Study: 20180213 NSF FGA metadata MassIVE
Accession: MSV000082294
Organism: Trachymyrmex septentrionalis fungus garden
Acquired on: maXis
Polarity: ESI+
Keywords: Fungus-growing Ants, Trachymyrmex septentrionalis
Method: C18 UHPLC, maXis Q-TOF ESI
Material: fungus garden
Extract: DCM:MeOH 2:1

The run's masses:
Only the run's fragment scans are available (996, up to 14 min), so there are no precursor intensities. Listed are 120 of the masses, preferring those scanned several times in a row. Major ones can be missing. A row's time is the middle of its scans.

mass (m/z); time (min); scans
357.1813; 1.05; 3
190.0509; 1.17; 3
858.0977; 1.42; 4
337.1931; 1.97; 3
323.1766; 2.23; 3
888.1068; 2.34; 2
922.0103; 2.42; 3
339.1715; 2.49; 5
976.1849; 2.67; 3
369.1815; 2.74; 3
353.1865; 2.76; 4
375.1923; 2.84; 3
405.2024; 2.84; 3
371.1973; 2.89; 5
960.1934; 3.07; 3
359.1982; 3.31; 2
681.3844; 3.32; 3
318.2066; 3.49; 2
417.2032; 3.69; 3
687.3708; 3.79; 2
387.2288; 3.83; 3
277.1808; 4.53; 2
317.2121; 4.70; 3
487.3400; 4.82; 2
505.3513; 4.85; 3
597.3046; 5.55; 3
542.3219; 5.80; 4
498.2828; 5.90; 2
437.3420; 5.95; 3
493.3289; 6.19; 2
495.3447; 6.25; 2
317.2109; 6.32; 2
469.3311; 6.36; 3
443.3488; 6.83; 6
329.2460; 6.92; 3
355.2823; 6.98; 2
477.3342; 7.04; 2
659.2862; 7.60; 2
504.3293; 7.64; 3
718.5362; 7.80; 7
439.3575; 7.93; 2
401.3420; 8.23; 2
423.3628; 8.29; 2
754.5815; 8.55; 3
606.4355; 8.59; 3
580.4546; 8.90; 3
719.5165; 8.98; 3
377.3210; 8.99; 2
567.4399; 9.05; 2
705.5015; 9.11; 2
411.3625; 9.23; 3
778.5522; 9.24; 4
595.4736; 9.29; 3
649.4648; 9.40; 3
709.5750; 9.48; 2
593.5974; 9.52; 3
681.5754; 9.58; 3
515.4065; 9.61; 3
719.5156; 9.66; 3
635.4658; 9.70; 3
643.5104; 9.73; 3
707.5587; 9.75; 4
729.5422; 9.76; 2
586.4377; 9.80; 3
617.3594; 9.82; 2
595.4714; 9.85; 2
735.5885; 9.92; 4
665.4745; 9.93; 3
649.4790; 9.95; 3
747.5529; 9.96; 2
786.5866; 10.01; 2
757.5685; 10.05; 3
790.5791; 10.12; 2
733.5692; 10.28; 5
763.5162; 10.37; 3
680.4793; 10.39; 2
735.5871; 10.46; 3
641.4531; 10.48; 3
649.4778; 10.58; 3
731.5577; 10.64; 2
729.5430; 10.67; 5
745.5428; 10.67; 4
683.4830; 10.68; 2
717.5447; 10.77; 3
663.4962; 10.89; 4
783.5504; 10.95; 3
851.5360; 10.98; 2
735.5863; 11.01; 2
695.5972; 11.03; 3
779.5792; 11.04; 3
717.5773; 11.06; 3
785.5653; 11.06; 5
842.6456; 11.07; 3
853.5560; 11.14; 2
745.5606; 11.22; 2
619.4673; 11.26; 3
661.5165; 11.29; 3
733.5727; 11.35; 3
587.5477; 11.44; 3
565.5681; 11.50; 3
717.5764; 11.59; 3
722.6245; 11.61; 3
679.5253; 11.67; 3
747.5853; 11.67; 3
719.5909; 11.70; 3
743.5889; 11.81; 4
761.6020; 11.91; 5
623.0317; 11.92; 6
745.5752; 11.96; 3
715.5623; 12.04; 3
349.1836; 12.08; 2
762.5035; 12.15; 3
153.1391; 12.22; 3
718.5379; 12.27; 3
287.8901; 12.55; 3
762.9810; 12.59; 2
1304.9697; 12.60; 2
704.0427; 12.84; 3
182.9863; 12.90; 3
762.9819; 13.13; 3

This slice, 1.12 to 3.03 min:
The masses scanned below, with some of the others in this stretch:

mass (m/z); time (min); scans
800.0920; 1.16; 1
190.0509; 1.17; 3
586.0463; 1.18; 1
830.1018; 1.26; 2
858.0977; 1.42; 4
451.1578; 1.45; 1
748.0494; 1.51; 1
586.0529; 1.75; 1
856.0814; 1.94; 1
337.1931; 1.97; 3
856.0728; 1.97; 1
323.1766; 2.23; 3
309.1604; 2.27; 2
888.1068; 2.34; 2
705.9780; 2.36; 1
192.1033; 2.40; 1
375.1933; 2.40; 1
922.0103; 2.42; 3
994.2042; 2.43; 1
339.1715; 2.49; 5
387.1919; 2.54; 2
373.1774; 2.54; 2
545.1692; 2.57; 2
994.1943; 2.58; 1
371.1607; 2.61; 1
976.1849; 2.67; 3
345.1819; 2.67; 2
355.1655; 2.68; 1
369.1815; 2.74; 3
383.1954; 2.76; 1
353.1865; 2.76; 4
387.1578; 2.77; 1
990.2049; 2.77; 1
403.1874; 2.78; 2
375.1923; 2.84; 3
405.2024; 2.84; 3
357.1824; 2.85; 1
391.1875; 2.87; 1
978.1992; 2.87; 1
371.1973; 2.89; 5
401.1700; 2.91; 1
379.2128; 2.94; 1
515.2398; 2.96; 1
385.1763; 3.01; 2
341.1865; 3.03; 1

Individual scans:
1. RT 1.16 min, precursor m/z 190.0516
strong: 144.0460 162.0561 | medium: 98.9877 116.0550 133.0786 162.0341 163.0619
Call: Losses from the precursor: CO to 162.0561, CH2O2 to 144.0460.

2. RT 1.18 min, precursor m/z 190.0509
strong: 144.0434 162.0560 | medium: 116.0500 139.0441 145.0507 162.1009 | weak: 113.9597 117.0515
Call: Likely Kynurenic acid, O=C(O)c1cc(=O)c2ccccc2[nH]1 (C10H7NO3, [M+H]+). Class: Quinolines and derivatives.
Fragment ions:
162.0560: C9H8NO2+ (CO lost)
144.0434: C9H6NO+ (CH2O2 lost)
116.0500: C8H6N+ (C2H2O3 lost)
Ranked candidates for C10H7NO3 [M+H]+:
Kynurenic acid, O=C(O)c1cc(=O)c2ccccc2[nH]1: 0.78
8-hydroxy-2-quinolinecarboxylic acid, O=C(O)c1ccc2cccc(O)c2n1: 0.05
not listed: 0.17

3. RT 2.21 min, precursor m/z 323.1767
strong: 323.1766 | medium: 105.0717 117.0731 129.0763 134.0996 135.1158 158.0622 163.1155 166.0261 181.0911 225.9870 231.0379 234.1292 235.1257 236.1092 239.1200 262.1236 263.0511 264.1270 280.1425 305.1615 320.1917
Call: Ion formula probably C20H23N2O2+. A better scan would help confirm this.

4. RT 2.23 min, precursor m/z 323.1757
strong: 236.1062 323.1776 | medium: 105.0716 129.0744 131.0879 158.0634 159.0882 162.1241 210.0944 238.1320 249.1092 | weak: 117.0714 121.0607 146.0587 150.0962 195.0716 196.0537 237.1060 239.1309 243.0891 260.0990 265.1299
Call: Tentatively Gelsemine, C=CC12CN(C)C3C4COC(CC41)C1(C(=O)Nc4ccccc41)C32 (C20H22N2O2, [M+H]+).

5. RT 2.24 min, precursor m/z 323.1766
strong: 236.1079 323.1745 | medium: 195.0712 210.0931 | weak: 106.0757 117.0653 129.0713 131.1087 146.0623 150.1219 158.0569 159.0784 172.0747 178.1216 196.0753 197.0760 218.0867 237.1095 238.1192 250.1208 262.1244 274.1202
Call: Likely formula C20H22N2O2 ([M+H]+, ion C20H23N2O2+).
Fragment ions:
323.1745: precursor
274.1202: C19H16NO+
250.1208: C17H16NO+ (C3H7NO lost)
236.1079: C16H14NO+ (C4H9NO lost)
196.0753: C13H10NO+ (C7H13NO lost)
178.1216: C11H16NO+ (C9H7NO lost)
172.0747: C11H10NO+ (C9H13NO lost)
117.0653: C4H9N2O2+
Ranked candidates for C20H22N2O2 [M+H]+:
Gelsemine, C=CC12CN(C)C3C4COC(CC41)C1(C(=O)Nc4ccccc41)C32: 0.24
CC=C1CN2C3CC45C(=O)C3C1CC2C4Nc1ccc(OC)cc15: 0.03
not listed: 0.73

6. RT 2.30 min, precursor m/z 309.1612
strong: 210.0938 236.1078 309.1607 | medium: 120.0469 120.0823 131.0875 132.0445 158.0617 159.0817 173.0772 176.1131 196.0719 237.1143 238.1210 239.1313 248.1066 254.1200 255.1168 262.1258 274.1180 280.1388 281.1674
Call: Losses from the precursor: CO to 281.1674.

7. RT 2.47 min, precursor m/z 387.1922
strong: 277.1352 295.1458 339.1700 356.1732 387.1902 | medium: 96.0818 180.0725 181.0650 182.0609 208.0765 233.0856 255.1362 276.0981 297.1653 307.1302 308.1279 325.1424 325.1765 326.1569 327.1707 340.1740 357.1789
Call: Likely formula C21H26N2O5 ([M+H]+, ion C21H27N2O5+). A better scan would help confirm this.
Fragment ions:
387.1902: precursor
339.1700: C20H23N2O3+ (CH4O2 lost)
327.1707: C19H23N2O3+ (C2H4O2 lost)
325.1424: C20H21O4+ (CH6N2O lost)
308.1279: C19H18NO3+
295.1458: C18H19N2O2+ (C3H8O3 lost)
277.1352: C18H17N2O+
255.1362: C17H19O2+ (C4H8N2O3 lost)
208.0765: C14H10NO+ (C7H17NO4 lost)
182.0609: C12H8NO+
181.0650: C13H9O+
96.0818: C6H10N+

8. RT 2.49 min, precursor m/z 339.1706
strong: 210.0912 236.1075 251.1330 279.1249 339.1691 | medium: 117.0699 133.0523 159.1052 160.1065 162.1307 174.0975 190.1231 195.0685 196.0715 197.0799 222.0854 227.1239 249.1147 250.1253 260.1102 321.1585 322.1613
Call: Likely formula C20H22N2O3 ([M+H]+, ion C20H23N2O3+).
Fragment ions:
339.1691: precursor
321.1585: C20H21N2O2+ (H2O lost)
236.1075: C16H14NO+ (C4H9NO2 lost)
210.0912: C14H12NO+ (C6H11NO2 lost)
190.1231: C12H16NO+ (C8H7NO2 lost)
117.0699: C9H9+

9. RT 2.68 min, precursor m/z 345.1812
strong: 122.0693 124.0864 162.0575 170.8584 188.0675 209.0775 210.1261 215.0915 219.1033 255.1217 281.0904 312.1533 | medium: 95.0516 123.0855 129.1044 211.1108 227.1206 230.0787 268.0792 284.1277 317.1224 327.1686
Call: Losses from the precursor: H2O to 327.1686.

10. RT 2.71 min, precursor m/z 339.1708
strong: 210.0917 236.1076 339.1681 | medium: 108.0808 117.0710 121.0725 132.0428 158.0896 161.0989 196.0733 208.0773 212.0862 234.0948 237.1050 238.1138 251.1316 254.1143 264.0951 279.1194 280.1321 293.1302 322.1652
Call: Likely formula C20H22N2O3 ([M+H]+, ion C20H23N2O3+).
Fragment ions:
339.1681: precursor
293.1302: C18H17N2O2+ (C2H6O lost)
280.1321: C18H18NO2+ (C2H5NO lost)
236.1076: C16H14NO+ (C4H9NO2 lost)
210.0917: C14H12NO+ (C6H11NO2 lost)
132.0428: C8H6NO+
117.0710: C9H9+
108.0808: C7H10N+

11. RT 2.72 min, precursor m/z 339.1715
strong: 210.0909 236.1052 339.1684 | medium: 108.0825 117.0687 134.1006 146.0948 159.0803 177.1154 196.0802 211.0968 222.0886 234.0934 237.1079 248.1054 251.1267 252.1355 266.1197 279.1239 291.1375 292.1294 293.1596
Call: Ion formula C20H23N2O3+; adduct and structure open. A better scan would help confirm this.

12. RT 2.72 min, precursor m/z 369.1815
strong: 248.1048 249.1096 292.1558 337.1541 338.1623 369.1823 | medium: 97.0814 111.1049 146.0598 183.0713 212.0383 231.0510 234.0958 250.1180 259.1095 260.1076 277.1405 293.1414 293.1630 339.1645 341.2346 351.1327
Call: Ion formula probably C21H25N2O4+. A better scan would help confirm this.
Fragment ions:
369.1823: precursor
337.1541: C20H21N2O3+ (CH4O lost)
293.1630: C19H21N2O+ (C2H4O3 lost)
277.1405: C16H21O4+ (C5H4N2 lost)
260.1076: C18H14NO+
259.1095: C19H15O+
249.1096: C14H17O4+ (C7H8N2 lost)
248.1048: C17H14NO+ (C4H11NO3 lost)
146.0598: C9H8NO+

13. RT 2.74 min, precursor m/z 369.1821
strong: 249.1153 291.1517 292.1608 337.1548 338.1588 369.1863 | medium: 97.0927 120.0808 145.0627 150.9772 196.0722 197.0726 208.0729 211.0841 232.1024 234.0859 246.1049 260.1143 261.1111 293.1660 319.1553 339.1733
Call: Losses from the precursor: CH2O to 339.1733, CH4O to 337.1548. By mass alone: 120.0808 C8H10N+.

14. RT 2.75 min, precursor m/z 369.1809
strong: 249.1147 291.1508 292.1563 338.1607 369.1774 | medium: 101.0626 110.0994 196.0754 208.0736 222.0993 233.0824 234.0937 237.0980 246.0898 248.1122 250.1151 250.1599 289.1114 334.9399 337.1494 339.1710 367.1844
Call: Ion formula probably C21H25N2O4+.
Fragment ions:
369.1774: precursor
339.1710: C20H23N2O3+ (CH2O lost)
291.1508: C19H19N2O+ (C2H6O3 lost)
250.1599: C18H20N+ (C3H5NO4 lost)
208.0736: C14H10NO+ (C7H15NO3 lost)
196.0754: C13H10NO+ (C8H15NO3 lost)

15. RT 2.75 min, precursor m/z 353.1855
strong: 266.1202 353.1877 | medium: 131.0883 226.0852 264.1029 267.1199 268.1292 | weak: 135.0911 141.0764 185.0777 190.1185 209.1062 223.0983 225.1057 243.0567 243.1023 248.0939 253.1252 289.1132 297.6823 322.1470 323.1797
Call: Likely formula C21H24N2O3 ([M+H]+, ion C21H25N2O3+).

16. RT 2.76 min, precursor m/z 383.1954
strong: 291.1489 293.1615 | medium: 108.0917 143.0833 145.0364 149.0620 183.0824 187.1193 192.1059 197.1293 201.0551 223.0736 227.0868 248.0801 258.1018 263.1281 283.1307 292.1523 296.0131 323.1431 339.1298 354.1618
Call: Ion formula probably C22H27N2O4+.
Fragment ions:
291.1489: C19H19N2O+ (C3H8O3 lost)
283.1307: C18H19O3+ (C4H8N2O lost)
263.1281: C15H19O4+ (C7H8N2 lost)
223.0736: C15H11O2+ (C7H16N2O2 lost)
201.0551: C12H9O3+ (C10H18N2O lost)
197.1293: C10H17N2O2+ (C12H10O2 lost)

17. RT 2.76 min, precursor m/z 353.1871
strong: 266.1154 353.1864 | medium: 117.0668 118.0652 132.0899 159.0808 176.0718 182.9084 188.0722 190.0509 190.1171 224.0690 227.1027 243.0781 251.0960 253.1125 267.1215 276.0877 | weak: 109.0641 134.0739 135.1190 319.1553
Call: Ion formula probably C21H25N2O3+. A better scan would help confirm this.

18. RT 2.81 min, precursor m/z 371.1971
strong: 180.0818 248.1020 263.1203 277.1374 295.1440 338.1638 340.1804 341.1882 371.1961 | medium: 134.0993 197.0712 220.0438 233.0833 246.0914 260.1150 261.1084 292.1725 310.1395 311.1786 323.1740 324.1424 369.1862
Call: Ion formula probably C21H27N2O4+.

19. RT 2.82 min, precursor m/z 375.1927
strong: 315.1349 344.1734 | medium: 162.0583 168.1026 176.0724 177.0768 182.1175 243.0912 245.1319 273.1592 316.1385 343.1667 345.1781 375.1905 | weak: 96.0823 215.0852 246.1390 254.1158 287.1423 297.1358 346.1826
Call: Level 3: C20H26N2O5 | [M+H]+ | CCC1NC2CC3(C(=O)N(OC)c4cc(OC)ccc43)C3OCC2C1C3O or isomer. Compound class: Alkaloids and derivatives / Gelsemium alkaloids.
Fragment ions:
375.1905: precursor
343.1667: C19H23N2O4+ (CH4O lost)
315.1349: C17H19N2O4+ (C3H8O lost)
273.1592: C16H21N2O2+ (C4H6O3 lost)
182.1175: C10H16NO2+ (C10H11NO3 lost)
168.1026: C9H14NO2+

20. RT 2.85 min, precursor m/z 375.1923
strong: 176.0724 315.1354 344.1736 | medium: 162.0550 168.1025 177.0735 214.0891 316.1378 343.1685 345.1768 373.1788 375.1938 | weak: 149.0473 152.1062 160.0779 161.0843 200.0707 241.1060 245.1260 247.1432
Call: Tentatively CCC1NC2CC3(C(=O)N(OC)c4cc(OC)ccc43)C3OCC2C1C3O or a related isomer (C20H26N2O5, [M+H]+). Class: Gelsemium alkaloids.
Fragment ions:
375.1938: precursor
315.1354: C17H19N2O4+ (C3H8O lost)
200.0707: C12H10NO2+ (C8H17NO3 lost)
168.1025: C9H14NO2+
162.0550: C9H8NO2+
152.1062: C9H14NO+
Ranked candidates for C20H26N2O5 [M+H]+:
CCC1NC2CC3(C(=O)N(OC)c4cc(OC)ccc43)C3OCC2C1C3O: 0.46
not listed: 0.54

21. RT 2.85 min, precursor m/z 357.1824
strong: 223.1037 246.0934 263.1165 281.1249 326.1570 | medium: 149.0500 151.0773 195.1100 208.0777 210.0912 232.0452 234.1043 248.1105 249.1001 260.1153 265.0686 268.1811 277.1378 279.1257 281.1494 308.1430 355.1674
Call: Ion formula probably C20H25N2O4+. Another ion of the same compound would help confirm this.

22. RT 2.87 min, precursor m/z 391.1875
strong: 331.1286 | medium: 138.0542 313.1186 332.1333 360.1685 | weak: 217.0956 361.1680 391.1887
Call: Likely formula C20H26N2O6 ([M+H]+, ion C20H27N2O6+).
Fragment ions:
391.1887: precursor
331.1286: C17H19N2O5+ (C3H8O lost)
313.1186: C17H17N2O4+
138.0542: C7H8NO2+

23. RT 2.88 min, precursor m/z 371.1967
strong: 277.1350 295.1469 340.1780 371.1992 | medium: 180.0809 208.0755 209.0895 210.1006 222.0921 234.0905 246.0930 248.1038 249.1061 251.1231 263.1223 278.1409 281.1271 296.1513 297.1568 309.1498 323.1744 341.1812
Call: Likely formula C21H26N2O4 ([M+H]+, ion C21H27N2O4+).
Fragment ions:
371.1992: precursor
323.1744: C20H23N2O2+ (CH4O2 lost)
309.1498: C20H21O3+ (CH6N2O lost)
297.1568: C18H21N2O2+ (C3H6O2 lost)
281.1271: C17H17N2O2+ (C4H10O2 lost)
277.1350: C18H17N2O+
222.0921: C15H12NO+ (C6H15NO3 lost)
208.0755: C14H10NO+ (C7H17NO3 lost)
180.0809: C13H10N+ (C8H17NO4 lost)
Ranked candidates for C21H26N2O4 [M+H]+:
CON1C(=O)C2(c3ccccc31)C1CC3C(CO1)C1C2C3(C(C)O)CN1C: 0.35
not listed: 0.65

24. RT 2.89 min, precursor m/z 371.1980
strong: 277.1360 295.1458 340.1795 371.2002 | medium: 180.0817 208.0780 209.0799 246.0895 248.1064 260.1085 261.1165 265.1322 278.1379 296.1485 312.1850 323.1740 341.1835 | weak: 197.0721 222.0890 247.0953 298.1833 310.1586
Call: Tentatively CON1C(=O)C2(c3ccccc31)C1CC3C(CO1)C1C2C3(C(C)O)CN1C or a related isomer (C21H26N2O4, [M+H]+).
Fragment ions:
323.1740: C20H23N2O2+ (CH4O2 lost)
295.1458: C18H19N2O2+ (C3H8O2 lost)
265.1322: C17H17N2O+ (C4H10O3 lost)
260.1085: C18H14NO+
247.0953: C14H15O4+ (C7H12N2 lost)
197.0721: C12H9N2O+ (C9H18O3 lost)
180.0817: C13H10N+ (C8H17NO4 lost)
Ranked candidates for C21H26N2O4 [M+H]+:
CON1C(=O)C2(c3ccccc31)C1CC3C(CO1)C1C2C3(C(C)O)CN1C: 0.35
not listed: 0.65

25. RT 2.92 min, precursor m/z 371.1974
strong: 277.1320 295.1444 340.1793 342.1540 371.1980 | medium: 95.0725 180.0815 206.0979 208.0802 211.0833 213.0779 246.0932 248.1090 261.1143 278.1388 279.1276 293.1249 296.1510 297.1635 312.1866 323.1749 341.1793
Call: Likely formula C21H26N2O4 ([M+H]+, ion C21H27N2O4+).
Fragment ions:
371.1980: precursor
323.1749: C20H23N2O2+ (CH4O2 lost)
295.1444: C18H19N2O2+ (C3H8O2 lost)
278.1388: C15H20NO4+ (C6H7N lost)
277.1320: C18H17N2O+
180.0815: C13H10N+ (C8H17NO4 lost)
Ranked candidates for C21H26N2O4 [M+H]+:
CON1C(=O)C2(c3ccccc31)C1CC3C(CO1)C1C2C3(C(C)O)CN1C: 0.35
not listed: 0.65

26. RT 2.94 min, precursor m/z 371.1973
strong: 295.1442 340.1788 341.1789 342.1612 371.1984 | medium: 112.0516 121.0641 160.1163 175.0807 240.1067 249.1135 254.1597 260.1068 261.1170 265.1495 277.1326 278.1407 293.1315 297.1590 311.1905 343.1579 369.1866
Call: Ion formula C21H27N2O4+; adduct and structure open. A better scan would help confirm this.

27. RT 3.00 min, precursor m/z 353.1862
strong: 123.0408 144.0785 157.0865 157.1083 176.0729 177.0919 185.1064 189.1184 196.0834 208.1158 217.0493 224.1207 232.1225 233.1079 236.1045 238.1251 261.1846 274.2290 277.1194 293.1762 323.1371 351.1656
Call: Likely formula C21H24N2O3 ([M+H]+, ion C21H25N2O3+).
Fragment ions:
323.1371: C19H19N2O3+ (C2H6 lost)
277.1194: C19H17O2+ (C2H8N2O lost)
236.1045: C16H14NO+ (C5H11NO2 lost)
233.1079: C16H13N2+ (C5H12O3 lost)
185.1064: C12H13N2+ (C9H12O3 lost)
177.0919: C11H13O2+ (C10H12N2O lost)
157.0865: C8H13O3+ (C13H12N2 lost)

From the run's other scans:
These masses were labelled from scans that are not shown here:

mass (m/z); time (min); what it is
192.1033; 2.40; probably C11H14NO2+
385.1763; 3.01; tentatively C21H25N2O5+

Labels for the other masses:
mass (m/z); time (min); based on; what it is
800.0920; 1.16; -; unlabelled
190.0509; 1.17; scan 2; likely Kynurenic acid, C10H7NO3 [M+H]+
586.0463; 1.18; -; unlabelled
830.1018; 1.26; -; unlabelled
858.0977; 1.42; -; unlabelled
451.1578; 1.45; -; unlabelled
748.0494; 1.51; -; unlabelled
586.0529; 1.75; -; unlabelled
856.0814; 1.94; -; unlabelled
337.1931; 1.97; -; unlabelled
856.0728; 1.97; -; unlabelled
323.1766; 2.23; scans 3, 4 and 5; tentatively Gelsemine, C20H22N2O2 [M+H]+
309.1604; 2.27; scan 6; unlabelled
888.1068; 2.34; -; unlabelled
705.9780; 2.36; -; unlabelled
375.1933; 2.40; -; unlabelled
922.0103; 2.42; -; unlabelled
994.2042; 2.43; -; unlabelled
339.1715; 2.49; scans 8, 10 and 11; probably C20H22N2O3 [M+H]+
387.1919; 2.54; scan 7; probably C21H26N2O5 [M+H]+
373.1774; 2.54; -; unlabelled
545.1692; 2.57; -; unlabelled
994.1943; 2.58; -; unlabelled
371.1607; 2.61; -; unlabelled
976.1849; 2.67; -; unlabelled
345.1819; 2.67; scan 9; unlabelled
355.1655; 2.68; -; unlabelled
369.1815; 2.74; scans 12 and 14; tentatively C21H25N2O4+
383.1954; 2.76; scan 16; tentatively C22H27N2O4+
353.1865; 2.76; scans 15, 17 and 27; probably C21H24N2O3 [M+H]+
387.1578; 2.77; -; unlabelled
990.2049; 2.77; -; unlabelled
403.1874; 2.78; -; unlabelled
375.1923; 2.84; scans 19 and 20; tentatively CCC1NC2CC3(C(=O)N(OC)c4cc(OC)ccc43)C3OCC2C1C3O or an isomer, C20H26N2O5 [M+H]+
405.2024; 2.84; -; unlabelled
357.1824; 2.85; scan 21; tentatively C20H25N2O4+
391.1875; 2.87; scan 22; probably C20H26N2O6 [M+H]+
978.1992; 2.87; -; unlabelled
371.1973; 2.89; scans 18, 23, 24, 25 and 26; tentatively CON1C(=O)C2(c3ccccc31)C1CC3C(CO1)C1C2C3(C(C)O)CN1C or an isomer, C21H26N2O4 [M+H]+
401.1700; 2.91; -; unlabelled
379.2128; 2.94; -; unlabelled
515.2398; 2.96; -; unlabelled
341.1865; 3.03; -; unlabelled